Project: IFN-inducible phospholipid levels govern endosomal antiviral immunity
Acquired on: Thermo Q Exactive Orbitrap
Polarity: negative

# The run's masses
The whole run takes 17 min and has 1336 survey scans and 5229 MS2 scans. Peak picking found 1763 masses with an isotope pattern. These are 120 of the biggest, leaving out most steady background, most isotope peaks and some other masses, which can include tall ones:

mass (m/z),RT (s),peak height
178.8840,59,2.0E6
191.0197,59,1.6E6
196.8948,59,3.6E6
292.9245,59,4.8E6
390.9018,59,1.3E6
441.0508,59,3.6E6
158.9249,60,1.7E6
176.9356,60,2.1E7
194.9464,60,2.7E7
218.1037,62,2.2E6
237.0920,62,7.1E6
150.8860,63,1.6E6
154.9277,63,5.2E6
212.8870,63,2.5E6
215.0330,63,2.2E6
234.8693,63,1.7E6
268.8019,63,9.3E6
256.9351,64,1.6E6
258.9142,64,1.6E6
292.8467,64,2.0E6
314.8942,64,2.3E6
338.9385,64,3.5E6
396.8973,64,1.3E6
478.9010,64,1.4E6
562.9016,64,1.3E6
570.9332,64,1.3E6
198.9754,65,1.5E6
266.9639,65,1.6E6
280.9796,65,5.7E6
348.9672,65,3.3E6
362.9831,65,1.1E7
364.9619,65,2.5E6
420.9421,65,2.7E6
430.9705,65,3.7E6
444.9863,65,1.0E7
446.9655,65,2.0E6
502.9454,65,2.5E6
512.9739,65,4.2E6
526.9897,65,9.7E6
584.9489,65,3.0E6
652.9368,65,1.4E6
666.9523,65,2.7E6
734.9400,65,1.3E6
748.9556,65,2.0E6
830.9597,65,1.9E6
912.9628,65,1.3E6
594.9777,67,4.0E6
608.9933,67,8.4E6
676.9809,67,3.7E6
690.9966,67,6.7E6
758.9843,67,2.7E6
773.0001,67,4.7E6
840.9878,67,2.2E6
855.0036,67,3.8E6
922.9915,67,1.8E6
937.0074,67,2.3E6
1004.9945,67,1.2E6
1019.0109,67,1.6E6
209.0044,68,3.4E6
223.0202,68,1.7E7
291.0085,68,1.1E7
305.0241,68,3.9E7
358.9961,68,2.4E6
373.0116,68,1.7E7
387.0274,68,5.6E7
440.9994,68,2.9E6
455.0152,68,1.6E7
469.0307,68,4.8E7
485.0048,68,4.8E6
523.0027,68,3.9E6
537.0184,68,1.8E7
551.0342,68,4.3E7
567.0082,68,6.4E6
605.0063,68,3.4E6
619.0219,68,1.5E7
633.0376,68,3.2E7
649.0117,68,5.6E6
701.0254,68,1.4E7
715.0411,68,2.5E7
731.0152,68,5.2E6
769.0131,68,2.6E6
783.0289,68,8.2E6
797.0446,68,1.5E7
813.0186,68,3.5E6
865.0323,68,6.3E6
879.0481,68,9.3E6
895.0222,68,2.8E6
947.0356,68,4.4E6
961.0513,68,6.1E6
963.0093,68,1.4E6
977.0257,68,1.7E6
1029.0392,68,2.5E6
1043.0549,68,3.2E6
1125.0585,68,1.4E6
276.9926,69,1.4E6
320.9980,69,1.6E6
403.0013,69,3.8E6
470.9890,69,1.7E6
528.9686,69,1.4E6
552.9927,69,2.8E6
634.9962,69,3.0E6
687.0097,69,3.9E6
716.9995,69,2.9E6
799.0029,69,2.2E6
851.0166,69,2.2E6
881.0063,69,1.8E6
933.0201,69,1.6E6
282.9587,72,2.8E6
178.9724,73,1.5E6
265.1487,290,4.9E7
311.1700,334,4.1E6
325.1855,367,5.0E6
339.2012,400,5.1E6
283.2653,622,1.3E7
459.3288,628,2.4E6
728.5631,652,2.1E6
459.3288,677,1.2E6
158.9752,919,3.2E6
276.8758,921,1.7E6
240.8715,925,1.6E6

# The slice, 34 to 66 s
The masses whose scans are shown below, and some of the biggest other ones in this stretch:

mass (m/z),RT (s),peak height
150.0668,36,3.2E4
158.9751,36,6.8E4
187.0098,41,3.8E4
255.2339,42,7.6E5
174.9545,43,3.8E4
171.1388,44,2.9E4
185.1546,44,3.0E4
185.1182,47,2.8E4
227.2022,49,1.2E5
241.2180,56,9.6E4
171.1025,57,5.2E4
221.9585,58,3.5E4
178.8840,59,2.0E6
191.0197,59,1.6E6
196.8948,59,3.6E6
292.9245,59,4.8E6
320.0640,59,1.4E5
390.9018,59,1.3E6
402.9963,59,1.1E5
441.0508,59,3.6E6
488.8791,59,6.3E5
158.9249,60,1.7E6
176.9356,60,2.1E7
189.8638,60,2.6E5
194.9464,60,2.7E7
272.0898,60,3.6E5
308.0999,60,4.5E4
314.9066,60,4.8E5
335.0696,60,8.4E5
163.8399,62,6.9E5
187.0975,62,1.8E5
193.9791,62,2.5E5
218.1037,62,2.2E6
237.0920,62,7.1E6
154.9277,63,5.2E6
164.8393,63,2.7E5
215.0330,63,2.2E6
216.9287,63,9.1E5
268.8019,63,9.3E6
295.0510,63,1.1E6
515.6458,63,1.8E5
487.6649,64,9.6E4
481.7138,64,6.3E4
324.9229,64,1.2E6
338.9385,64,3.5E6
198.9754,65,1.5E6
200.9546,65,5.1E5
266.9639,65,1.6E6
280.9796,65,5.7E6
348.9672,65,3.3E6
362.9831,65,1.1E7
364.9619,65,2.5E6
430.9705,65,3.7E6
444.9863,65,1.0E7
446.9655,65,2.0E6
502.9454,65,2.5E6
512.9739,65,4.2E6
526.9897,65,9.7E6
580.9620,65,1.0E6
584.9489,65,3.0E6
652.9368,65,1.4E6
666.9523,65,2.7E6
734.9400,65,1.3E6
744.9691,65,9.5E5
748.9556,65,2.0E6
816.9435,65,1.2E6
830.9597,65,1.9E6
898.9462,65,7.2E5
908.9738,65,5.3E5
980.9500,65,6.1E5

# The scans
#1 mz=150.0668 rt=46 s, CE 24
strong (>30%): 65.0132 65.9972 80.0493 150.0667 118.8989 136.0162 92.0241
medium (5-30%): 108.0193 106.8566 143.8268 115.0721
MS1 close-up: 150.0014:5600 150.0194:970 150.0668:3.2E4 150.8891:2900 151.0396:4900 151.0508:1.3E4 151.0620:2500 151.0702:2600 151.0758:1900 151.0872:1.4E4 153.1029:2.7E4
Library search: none. Tentative formulas, best first: C7H8N3O- 0.86. Top candidate: [M-H]- of C7H9N3O. Under C7H8N3O-: fragments: 108.0193 C4H2N3O-, 92.0241 C4H2N3-, 80.0493 C5H6N-, 65.9972 C3NO-, 65.0132 C3HN2-. Precursor loses C3H6 to 108.0193.

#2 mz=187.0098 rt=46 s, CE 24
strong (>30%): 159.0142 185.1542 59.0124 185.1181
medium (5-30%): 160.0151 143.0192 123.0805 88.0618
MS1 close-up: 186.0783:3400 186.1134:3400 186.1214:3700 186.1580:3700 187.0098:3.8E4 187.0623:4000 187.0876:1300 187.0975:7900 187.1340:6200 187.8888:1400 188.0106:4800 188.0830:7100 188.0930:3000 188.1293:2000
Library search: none. No confident formula. Precursor loses CO to 159.0142, CO2 to 143.0192.

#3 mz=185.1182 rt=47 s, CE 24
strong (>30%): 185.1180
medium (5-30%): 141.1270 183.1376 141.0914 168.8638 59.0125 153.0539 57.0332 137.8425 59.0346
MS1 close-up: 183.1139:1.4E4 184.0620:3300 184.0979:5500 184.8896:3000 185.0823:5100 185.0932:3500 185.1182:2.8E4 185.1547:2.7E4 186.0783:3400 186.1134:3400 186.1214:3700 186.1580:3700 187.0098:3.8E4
Ion formula probably C10H17O3-. This scan alone may not settle the call. The spectrum may be mixed.

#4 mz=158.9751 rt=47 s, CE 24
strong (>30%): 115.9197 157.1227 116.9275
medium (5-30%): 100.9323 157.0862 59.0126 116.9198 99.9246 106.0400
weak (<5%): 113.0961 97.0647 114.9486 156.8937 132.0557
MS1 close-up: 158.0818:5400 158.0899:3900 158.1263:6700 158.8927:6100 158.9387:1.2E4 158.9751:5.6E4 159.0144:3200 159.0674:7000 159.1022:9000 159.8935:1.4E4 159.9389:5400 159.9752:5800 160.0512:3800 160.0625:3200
Reads as inorganic or metal-containing ion.

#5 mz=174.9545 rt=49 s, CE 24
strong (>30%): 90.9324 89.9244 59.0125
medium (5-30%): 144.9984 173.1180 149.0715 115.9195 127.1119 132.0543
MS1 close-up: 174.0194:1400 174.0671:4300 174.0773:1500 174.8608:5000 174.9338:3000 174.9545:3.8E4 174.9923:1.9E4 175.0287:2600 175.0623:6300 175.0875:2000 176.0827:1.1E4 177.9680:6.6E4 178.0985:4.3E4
Reads as inorganic or metal-containing ion. This scan alone may not settle the call. The spectrum may be mixed.

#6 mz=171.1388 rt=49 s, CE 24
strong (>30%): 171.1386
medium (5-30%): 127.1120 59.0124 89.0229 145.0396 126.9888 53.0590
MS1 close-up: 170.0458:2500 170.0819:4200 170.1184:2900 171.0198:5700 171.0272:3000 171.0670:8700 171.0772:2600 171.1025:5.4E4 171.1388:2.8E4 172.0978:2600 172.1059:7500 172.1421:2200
The ion is C10H19O2-. This scan alone may not settle the call. The spectrum may be mixed.

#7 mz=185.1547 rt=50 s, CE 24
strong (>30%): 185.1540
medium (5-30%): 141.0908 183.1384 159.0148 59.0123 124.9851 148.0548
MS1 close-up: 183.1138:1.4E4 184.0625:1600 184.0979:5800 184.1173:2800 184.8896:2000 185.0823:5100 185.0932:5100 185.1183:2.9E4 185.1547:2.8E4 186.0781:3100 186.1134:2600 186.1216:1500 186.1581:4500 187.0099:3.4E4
Ion formula probably C11H21O2-. The spectrum may be mixed.

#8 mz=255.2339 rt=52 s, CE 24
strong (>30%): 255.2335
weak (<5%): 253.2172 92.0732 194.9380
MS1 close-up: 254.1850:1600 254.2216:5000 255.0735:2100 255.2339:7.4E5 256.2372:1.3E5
Ion formula probably C16H31O2-.

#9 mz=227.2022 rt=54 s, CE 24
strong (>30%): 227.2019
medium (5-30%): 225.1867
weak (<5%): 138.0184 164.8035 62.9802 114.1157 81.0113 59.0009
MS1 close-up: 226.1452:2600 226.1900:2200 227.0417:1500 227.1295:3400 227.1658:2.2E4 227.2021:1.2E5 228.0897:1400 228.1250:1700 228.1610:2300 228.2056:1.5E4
Ion formula probably C14H27O2-.

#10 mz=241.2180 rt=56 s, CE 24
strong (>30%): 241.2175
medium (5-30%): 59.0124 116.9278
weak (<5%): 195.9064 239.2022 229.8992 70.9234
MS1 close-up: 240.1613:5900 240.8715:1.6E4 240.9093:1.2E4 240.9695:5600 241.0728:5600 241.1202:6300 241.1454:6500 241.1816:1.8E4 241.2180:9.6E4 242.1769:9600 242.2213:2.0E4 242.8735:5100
Ion formula probably C15H29O2-. This scan alone may not settle the call.

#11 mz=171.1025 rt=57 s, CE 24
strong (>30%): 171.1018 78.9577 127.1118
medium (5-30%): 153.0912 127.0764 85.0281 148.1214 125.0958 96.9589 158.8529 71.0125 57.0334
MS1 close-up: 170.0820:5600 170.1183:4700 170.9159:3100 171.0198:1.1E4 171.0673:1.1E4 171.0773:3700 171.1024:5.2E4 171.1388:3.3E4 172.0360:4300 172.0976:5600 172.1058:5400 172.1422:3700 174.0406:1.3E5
Ion formula probably C9H15O3-. This scan alone may not settle the call. The spectrum may be mixed.

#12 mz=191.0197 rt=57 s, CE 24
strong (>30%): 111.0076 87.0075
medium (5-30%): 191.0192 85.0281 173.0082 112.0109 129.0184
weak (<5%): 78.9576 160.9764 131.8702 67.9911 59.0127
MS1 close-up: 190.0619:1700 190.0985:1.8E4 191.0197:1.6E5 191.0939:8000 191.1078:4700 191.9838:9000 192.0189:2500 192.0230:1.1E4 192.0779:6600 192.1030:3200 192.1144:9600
Putatively Citric acid (C6H8O7, [M-H]-): O=C(O)CC(O)(CC(=O)O)C(=O)O.
Fragment ions: m/z 87.0075 C3H3O3- (C3H4O4 lost); m/z 111.0076 C5H3O3- (CH4O4 lost); m/z 129.0184 C5H5O4- (CH2O3 lost); m/z 173.0082 C6H5O6- (H2O lost); m/z 191.0192 C6H7O7- (precursor)

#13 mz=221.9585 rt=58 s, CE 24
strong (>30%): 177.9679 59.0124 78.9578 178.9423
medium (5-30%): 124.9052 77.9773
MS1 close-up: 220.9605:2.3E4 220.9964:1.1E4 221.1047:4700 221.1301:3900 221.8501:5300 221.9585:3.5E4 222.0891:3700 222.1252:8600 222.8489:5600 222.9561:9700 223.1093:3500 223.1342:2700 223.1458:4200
Reads as inorganic or metal-containing ion.

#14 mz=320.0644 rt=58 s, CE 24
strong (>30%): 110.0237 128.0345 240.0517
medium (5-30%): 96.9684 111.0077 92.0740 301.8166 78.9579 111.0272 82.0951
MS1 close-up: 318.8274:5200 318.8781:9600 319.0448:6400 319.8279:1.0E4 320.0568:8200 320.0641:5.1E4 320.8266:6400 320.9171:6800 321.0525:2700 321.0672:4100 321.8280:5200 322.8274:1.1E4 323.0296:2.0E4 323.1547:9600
Likely formula C11H15NO10 ([M-H]-, ion C11H14NO10-).
Fragment ions: m/z 110.0237 C5H4NO2-; m/z 111.0077 C5H3O3-; m/z 128.0345 C5H6NO3- (C6H8O7 lost); m/z 240.0517 C10H10NO6- (CH4O4 lost)
Possible structures for C11H15NO10 [M-H]- (probability): O=C(O)CCC(NC(=O)CC(O)(CC(=O)O)C(=O)O)C(=O)O 47%; O=C(O)CCC(NC(=O)C(O)(CC(=O)O)CC(=O)O)C(=O)O 30%; not listed 23%

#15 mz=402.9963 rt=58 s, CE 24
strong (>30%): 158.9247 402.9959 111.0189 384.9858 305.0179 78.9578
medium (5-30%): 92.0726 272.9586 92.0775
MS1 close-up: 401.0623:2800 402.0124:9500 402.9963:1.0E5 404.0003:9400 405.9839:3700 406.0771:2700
C9H14N2O12P2, seen as [M-H]-. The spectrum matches Uridine 5'-diphosphate, O=c1ccn(C2OC(COP(=O)(O)OP(=O)(O)O)C(O)C2O)c(=O)[nH]1 (MSI level 2).
Fragment ions: m/z 78.9578 O3P- metaphosphate; m/z 111.0189 C4H3N2O2- (*n1ccc(=O)[nH]c1=O); m/z 305.0179 C9H10N2O8P- (*P(=O)(O)OCC1OC(n2ccc(=O)[nH]c2=O)C(O)C1O); m/z 384.9858 C9H11N2O11P2- (H2O lost); m/z 402.9959 C9H13N2O12P2- (precursor)

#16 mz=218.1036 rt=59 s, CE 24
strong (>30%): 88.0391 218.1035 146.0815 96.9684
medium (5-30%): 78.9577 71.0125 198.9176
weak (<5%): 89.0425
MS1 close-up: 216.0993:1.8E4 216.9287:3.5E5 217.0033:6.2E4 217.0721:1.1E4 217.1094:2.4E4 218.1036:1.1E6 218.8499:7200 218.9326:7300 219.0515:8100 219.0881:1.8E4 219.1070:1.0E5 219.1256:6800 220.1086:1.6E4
Likely formula C9H17NO5 ([M-H]-, ion C9H16NO5-).
Fragment ions: m/z 71.0125 C3H3O2- (C6H13NO3 lost); m/z 88.0391 C3H6NO2- (C6H10O3 lost); m/z 146.0815 C6H12NO3- (C3H4O2 lost); m/z 218.1035 C9H16NO5- (precursor)

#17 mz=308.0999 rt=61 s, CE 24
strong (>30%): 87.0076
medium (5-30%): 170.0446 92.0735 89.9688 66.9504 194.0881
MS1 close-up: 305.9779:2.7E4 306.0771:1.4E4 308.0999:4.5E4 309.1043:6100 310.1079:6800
[M-H]- of C11H19NO9; best candidate, uncertain: N-acetylneuraminate, CC(=O)NC1C(O)CC(O)(C(=O)O)OC1C(O)C(O)CO.
Fragment ions: m/z 87.0076 C3H3O3-; m/z 170.0446 C7H8NO4- (C4H10O5 lost)
Possible structures for C11H19NO9 [M-H]- (probability): N-acetylneuraminate, CC(=O)NC1C(O)CC(O)(C(=O)O)OC1C(O)C(O)CO 56%; Aceneuramic acid, CC(=O)NC(C(O)CC(=O)C(=O)O)C(O)C(O)C(O)CO 6%; not listed 38%

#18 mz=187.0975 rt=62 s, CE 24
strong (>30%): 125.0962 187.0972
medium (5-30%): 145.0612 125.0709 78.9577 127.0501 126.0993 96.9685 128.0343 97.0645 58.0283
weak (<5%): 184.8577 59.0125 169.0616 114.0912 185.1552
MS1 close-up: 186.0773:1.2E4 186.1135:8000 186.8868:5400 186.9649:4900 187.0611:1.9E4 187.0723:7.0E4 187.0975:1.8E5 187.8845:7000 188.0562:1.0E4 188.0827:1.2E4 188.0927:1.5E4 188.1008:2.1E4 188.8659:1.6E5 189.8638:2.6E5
[M-H]- of C9H16O4; best candidate, uncertain: Azelaic acid, O=C(O)CCCCCCCC(=O)O.
Fragment ions: m/z 59.0125 C2H3O2- (C7H12O2 lost); m/z 125.0962 C8H13O- (CH2O3 lost); m/z 187.0972 C9H15O4- (precursor)
Possible structures for C9H16O4 [M-H]- (probability): Azelaic acid, O=C(O)CCCCCCCC(=O)O 55%; 3-ethylheptanedioic acid, CCC(CCCC(=O)O)CC(=O)O 11%; not listed 34%

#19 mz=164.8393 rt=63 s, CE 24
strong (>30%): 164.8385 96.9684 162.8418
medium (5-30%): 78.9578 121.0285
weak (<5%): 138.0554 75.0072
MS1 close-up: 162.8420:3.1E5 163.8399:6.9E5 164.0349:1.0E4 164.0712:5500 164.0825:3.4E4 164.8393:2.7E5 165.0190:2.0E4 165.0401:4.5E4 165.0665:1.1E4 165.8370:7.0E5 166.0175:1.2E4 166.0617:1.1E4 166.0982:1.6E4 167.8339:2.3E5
Reads as inorganic or metal-containing ion.

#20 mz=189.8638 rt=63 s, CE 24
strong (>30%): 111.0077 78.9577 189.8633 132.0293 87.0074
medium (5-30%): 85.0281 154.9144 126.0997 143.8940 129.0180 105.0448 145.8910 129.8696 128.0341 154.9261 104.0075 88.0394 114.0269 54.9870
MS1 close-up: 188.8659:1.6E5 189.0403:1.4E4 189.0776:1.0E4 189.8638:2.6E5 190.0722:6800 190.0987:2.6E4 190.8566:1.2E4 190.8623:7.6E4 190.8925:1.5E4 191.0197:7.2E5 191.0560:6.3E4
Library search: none. No confident formula.

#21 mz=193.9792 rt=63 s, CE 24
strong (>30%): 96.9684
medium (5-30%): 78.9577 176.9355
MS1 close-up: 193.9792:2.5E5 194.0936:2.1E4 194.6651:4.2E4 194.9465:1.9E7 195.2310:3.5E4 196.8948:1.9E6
Reads as inorganic or metal-containing ion.

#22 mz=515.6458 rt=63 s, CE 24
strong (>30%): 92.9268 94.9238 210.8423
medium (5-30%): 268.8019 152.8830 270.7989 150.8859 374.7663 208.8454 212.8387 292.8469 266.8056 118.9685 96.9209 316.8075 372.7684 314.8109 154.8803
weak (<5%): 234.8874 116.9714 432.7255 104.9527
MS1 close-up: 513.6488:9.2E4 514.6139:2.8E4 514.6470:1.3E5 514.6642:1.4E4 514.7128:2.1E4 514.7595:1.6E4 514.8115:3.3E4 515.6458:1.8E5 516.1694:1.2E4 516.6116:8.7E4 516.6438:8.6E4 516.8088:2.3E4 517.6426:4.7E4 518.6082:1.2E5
Reads as inorganic or metal-containing ion.

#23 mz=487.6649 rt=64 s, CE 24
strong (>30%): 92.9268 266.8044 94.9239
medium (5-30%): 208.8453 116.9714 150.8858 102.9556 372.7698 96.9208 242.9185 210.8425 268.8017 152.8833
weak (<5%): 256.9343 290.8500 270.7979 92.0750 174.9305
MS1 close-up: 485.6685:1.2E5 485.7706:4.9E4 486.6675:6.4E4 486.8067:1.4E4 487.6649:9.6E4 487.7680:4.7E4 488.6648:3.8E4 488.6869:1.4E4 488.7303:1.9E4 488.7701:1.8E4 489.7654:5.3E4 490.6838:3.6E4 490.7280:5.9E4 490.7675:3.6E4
Reads as inorganic or metal-containing ion.

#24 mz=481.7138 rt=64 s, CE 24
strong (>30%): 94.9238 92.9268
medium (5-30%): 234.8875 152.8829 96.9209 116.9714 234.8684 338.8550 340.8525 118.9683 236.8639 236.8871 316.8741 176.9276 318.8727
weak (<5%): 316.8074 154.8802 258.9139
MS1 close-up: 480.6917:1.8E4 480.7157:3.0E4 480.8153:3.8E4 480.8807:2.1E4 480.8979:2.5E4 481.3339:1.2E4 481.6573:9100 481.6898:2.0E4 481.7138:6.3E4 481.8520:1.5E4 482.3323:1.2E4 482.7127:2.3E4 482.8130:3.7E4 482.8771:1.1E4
Reads as inorganic or metal-containing ion. The spectrum may be mixed.

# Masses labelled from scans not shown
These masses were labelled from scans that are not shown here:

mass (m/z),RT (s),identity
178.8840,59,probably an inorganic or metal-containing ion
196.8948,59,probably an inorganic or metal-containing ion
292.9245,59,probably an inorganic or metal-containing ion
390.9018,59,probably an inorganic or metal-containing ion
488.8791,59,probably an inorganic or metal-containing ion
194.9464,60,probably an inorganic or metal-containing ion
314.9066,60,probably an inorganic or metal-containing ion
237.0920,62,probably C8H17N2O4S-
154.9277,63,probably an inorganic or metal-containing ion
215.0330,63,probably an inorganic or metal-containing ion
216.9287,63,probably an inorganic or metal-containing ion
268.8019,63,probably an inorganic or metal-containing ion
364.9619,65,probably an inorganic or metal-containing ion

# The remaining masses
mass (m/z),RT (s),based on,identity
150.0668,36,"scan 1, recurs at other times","unlabelled (perhaps background, or a peak's tail)"
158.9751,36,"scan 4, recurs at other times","probably an inorganic or metal-containing ion (perhaps background, or a peak's tail)"
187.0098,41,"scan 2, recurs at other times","unlabelled (perhaps background, or a peak's tail)"
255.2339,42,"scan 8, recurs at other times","tentatively C16H31O2- (perhaps background, or a peak's tail)"
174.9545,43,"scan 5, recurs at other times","probably an inorganic or metal-containing ion (perhaps background, or a peak's tail)"
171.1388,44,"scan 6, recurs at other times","probably C10H19O2- (the spectrum may be mixed) (perhaps background, or a peak's tail)"
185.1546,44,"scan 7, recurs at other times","tentatively C11H21O2- (the spectrum may be mixed) (perhaps background, or a peak's tail)"
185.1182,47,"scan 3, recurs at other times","tentatively C10H17O3- (the spectrum may be mixed) (perhaps background, or a peak's tail)"
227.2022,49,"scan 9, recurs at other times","tentatively C14H27O2- (perhaps background, or a peak's tail)"
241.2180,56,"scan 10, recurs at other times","tentatively C15H29O2- (perhaps background, or a peak's tail)"
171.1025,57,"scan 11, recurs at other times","tentatively C9H15O3- (the spectrum may be mixed) (perhaps background, or a peak's tail)"
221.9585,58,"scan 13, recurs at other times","probably an inorganic or metal-containing ion (perhaps background, or a peak's tail)"
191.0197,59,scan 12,"putatively Citric acid, C6H8O7 [M-H]-"
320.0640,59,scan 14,probably C11H15NO10 [M-H]-
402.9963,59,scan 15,"putatively Uridine 5'-diphosphate, C9H14N2O12P2 [M-H]-"
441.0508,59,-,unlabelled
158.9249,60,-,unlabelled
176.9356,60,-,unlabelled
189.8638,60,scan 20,unlabelled
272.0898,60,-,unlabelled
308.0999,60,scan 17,"tentatively N-acetylneuraminate, C11H19NO9 [M-H]-"
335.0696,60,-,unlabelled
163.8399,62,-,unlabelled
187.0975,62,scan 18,"tentatively Azelaic acid, C9H16O4 [M-H]-"
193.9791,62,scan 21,probably an inorganic or metal-containing ion
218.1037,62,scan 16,probably C9H17NO5 [M-H]-
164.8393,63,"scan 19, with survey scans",probably an isotope peak of 162.8420
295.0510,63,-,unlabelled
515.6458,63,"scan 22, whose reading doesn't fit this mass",unlabelled
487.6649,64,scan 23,probably an inorganic or metal-containing ion
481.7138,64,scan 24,probably an inorganic or metal-containing ion
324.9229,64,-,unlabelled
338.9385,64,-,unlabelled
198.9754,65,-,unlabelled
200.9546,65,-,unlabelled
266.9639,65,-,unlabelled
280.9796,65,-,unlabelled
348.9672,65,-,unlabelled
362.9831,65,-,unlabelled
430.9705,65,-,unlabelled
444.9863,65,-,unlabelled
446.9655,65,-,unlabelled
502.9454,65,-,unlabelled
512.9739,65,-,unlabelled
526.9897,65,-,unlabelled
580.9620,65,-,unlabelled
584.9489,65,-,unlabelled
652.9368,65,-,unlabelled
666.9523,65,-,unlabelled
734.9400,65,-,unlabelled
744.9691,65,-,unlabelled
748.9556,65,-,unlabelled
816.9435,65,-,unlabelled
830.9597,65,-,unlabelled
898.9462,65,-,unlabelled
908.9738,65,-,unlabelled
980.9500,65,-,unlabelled